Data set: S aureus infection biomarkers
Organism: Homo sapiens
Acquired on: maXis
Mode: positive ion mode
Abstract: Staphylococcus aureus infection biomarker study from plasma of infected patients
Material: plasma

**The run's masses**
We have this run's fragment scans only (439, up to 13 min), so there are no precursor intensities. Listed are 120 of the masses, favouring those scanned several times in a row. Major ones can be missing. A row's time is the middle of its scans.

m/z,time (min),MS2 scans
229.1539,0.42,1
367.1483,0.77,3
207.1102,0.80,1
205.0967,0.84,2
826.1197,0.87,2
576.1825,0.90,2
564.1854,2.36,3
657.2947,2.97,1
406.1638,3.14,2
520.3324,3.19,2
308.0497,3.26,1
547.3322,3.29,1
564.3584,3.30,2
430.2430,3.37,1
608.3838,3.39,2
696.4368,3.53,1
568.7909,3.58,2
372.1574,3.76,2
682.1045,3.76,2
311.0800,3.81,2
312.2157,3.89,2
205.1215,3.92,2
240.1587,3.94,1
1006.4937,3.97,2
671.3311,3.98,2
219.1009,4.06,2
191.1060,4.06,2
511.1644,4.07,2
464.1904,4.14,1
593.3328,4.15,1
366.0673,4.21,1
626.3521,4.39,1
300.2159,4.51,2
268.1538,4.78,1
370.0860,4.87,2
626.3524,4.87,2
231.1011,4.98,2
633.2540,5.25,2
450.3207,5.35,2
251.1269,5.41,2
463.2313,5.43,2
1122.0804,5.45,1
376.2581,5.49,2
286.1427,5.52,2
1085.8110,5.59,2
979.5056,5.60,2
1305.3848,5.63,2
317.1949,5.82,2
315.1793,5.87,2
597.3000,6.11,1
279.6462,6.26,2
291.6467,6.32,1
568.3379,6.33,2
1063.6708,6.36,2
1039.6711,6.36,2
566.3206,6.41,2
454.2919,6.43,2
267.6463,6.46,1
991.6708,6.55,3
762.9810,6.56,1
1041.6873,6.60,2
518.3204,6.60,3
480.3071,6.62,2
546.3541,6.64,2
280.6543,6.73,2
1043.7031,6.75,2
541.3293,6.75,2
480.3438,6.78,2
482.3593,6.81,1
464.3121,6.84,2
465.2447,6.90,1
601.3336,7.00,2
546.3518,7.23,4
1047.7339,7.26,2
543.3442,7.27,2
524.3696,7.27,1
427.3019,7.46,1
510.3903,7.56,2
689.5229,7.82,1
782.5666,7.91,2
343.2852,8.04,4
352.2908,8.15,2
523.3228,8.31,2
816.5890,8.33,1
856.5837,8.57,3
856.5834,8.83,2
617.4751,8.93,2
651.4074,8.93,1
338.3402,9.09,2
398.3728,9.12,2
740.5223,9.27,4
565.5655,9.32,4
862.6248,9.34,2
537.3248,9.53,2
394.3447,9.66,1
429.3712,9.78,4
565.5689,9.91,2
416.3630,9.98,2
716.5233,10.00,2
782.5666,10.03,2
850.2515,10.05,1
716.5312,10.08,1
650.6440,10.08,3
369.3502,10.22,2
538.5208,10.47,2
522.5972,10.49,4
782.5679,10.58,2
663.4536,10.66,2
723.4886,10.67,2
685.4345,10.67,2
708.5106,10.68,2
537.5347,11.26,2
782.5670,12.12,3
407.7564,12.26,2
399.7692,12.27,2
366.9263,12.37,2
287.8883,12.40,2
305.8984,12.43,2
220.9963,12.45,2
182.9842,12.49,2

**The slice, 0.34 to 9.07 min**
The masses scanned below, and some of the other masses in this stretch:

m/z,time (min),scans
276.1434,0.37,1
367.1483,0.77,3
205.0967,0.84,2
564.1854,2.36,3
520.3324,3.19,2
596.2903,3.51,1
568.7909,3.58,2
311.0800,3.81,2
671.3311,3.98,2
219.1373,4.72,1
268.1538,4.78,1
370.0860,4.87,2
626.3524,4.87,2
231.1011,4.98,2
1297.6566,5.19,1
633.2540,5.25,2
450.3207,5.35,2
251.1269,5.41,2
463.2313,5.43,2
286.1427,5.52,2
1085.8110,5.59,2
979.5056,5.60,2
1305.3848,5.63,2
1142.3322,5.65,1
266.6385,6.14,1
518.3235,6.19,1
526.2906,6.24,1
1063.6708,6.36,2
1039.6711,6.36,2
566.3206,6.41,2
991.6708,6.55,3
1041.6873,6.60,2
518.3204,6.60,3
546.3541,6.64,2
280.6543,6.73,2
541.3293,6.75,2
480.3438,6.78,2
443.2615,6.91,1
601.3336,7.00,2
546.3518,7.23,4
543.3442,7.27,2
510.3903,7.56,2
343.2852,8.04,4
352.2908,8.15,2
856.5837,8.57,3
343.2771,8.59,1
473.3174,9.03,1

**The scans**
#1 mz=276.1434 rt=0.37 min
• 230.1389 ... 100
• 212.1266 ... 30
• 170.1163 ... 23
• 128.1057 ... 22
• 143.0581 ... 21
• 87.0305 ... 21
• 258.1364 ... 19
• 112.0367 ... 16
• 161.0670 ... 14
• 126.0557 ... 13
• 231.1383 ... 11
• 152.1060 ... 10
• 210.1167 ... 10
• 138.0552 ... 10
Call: Ion C12H22NO6+, likely [M+H]+ of C12H21NO6; structure open.

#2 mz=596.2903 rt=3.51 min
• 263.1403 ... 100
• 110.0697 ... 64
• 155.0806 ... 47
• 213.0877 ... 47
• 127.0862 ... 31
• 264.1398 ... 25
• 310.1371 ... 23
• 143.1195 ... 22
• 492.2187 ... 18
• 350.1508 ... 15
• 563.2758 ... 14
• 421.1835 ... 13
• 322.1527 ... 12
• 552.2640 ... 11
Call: Low-mass fragments fit 155.0806 C7H11N2O2+. No confident formula. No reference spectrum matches.

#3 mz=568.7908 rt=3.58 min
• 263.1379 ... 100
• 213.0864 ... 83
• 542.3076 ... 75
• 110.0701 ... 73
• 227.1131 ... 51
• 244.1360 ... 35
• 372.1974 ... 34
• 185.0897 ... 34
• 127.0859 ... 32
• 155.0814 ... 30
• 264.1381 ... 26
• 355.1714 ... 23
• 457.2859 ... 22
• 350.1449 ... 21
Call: Low-mass fragments fit 127.0859 C6H11N2O+, 110.0701 C5H8N3+. Commonly read as 110.0701 (histidine immonium), though other structures fit. No confident formula. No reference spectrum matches.

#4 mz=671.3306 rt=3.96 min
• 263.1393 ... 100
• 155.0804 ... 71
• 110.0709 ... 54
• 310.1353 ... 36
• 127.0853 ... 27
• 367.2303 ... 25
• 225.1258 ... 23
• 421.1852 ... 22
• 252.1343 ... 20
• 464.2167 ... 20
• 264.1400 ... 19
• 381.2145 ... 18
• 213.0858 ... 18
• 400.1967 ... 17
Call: Low-mass fragments fit 155.0804 C7H11N2O2+, 127.0853 C6H11N2O+, 110.0709 C5H8N3+. Commonly read as 110.0709 (histidine immonium), though other structures fit. No confident formula. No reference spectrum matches.

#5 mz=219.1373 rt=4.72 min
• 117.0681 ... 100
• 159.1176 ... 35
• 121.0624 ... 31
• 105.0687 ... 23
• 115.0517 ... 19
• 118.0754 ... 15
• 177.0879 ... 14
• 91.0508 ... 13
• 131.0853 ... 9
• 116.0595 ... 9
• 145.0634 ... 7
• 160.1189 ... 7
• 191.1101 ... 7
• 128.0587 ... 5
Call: Ion formula probably C14H19O2+. The call may need more than this one scan.

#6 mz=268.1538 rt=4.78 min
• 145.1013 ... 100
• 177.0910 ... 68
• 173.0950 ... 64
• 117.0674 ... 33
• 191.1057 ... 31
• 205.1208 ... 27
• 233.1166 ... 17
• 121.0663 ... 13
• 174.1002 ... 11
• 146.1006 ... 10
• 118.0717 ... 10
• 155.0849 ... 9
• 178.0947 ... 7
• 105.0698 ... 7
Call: Precursor loses H2O + NH3 to 233.1166, C3H9NO2 to 177.0910. No confident formula. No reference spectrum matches.

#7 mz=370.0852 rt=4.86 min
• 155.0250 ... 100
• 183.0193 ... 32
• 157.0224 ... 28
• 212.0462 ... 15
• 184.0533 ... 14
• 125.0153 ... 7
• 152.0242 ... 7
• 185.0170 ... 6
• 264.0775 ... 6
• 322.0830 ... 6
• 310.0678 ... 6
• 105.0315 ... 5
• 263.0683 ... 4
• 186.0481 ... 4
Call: Ion formula probably C17H21ClNO4S+.
Annotated peaks:
- 125.0153 C7H6Cl+
- 152.0242 C8H7ClN+
- 155.0250 C8H8ClO+
- 183.0193 C9H8ClO2+
- 184.0533 C9H12O2S+•
- 185.0170 C9H10ClS+
- 212.0462 C10H11ClNO2+
- 264.0775 C14H15ClNO2+
Ranked candidates for C17H20ClNO4S [M+H]+:
- COC(=O)C(c1ccccc1Cl)N1CCC(SC)C(=CC(=O)O)C1 (in silico), p=14%
- none of these, p=86%

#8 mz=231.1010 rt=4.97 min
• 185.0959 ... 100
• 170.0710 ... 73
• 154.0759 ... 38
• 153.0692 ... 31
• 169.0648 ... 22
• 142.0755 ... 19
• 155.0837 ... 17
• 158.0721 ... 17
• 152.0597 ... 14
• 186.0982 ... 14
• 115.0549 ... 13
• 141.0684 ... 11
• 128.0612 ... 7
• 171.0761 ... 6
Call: Ion formula probably C14H15O3+. The call may need more than this one scan.
Annotated peaks:
- 141.0684 C11H9+ (C3H6O3 lost)
- 153.0692 C12H9+ (C2H6O3 lost)
- 154.0759 C12H10+•
- 155.0837 C12H11+ (C2H4O3 lost)
- 158.0721 C11H10O+•
- 170.0710 C12H10O+•

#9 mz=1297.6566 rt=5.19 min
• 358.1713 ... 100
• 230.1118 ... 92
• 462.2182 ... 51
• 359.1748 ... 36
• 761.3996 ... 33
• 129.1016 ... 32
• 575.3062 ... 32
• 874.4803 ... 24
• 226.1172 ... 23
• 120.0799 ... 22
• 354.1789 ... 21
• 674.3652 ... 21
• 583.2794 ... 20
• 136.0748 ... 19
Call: Low-mass fragments fit 136.0748 C8H10NO+, 129.1016 C6H13N2O+, 120.0799 C8H10N+. Commonly read as 136.0748 (tyrosine immonium), 120.0799 (phenylalanine immonium), though other structures fit. No confident formula. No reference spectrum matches.

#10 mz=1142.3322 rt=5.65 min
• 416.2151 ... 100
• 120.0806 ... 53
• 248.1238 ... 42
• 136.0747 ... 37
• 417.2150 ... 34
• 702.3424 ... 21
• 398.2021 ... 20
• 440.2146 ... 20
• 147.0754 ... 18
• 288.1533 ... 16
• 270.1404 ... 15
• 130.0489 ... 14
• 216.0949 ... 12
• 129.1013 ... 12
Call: Low-mass fragments fit 147.0754 C5H11N2O3+, 136.0747 C8H10NO+, 130.0489 C5H8NO3+, 129.1013 C6H13N2O+. Commonly read as 136.0747 (tyrosine immonium), though other structures fit. No confident formula. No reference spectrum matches.

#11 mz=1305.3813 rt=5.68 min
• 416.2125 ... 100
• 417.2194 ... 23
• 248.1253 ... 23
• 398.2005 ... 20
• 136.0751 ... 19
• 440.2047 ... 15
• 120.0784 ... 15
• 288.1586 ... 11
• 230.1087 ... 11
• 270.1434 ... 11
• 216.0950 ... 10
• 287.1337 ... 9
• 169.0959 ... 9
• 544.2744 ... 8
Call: Low-mass fragments fit 169.0959 C8H13N2O2+, 136.0751 C8H10NO+. Commonly read as 136.0751 (tyrosine immonium), though other structures fit. No confident formula. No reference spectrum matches.

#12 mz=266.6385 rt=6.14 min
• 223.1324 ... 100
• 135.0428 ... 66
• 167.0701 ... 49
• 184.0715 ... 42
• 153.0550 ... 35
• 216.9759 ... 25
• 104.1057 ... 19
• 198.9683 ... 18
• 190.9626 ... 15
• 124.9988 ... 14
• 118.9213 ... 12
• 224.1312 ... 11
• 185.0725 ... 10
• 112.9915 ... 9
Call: No confident formula. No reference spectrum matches.

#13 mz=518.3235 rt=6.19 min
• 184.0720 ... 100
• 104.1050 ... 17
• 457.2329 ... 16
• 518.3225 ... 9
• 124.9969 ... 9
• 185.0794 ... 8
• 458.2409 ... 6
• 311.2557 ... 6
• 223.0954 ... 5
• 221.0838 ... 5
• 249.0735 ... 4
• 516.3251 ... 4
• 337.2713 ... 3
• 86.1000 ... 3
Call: Ion C26H49NO7P+, likely [M+H]+ of C26H48NO7P; structure open.
Annotated peaks:
- 184.0720 C5H15NO4P+
- 185.0794 C9H13O4+
- 223.0954 C12H15O4+
- 311.2557 C19H35O3+
- 518.3225 C26H49NO7P+ precursor

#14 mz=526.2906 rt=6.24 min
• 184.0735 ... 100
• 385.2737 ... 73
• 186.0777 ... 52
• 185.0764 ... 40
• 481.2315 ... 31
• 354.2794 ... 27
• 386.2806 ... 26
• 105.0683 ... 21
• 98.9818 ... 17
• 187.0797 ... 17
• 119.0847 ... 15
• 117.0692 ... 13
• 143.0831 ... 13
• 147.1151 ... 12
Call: Ion formula C27H45NO7P+; adduct and structure open. A better scan would help confirm this.

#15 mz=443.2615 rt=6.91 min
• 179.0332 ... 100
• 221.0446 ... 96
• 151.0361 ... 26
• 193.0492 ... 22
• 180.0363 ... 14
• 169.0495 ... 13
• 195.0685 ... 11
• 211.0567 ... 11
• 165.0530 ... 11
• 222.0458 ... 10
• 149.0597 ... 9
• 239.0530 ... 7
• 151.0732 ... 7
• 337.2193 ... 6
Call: Low-mass fragments fit 169.0495 C9H5N4+. No confident formula. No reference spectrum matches.

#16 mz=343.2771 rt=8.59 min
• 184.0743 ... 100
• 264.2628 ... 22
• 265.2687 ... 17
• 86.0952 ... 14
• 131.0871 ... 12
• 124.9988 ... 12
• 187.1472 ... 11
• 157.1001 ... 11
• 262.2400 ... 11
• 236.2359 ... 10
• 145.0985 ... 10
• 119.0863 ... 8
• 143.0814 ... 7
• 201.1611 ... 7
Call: No confident formula. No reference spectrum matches.

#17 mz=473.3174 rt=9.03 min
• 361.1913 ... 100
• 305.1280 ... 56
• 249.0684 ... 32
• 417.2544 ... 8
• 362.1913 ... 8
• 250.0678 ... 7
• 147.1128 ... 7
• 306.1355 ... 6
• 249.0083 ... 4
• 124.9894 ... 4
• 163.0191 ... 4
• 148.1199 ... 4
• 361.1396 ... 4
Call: Ion C29H46O3P+, likely [M+H]+ of C29H45O3P; structure open.

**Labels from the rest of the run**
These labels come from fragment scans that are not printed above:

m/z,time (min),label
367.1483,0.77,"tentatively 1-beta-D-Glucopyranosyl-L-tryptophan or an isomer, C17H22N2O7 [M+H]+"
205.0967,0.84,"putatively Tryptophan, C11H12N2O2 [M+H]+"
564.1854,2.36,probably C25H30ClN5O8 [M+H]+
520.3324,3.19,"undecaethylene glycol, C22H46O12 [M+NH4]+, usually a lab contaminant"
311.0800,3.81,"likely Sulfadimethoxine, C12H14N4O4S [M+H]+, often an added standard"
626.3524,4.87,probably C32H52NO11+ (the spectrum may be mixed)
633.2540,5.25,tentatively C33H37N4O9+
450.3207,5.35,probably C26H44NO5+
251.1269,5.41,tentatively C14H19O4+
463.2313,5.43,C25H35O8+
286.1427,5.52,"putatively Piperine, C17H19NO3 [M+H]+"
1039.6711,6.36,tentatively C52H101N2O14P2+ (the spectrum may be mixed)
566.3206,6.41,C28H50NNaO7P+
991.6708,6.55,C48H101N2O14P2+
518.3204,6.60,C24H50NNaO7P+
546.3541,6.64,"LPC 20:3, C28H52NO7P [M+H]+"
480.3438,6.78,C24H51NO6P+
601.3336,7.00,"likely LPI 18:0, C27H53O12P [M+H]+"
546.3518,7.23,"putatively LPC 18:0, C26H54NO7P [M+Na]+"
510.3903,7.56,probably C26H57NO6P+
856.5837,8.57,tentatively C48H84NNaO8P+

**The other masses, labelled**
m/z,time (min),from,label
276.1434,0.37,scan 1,probably C12H21NO6 [M+H]+
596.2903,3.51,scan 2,unknown
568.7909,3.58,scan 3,unknown
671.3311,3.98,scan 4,unknown
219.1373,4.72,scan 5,tentatively C14H19O2+
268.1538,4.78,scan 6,unknown
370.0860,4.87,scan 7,tentatively C17H21ClNO4S+
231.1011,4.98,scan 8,tentatively C14H15O3+
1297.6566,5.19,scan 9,unknown
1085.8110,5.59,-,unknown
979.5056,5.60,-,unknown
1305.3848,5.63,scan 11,unknown
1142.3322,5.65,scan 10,unknown
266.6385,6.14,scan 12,unknown
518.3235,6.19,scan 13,probably C26H48NO7P [M+H]+
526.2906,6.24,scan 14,probably C27H45NO7P+
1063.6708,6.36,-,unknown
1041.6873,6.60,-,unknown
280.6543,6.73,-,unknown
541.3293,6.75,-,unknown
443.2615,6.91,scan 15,unknown
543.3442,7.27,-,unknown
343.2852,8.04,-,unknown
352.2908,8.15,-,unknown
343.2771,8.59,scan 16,unknown
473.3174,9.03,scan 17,probably C29H45O3P [M+H]+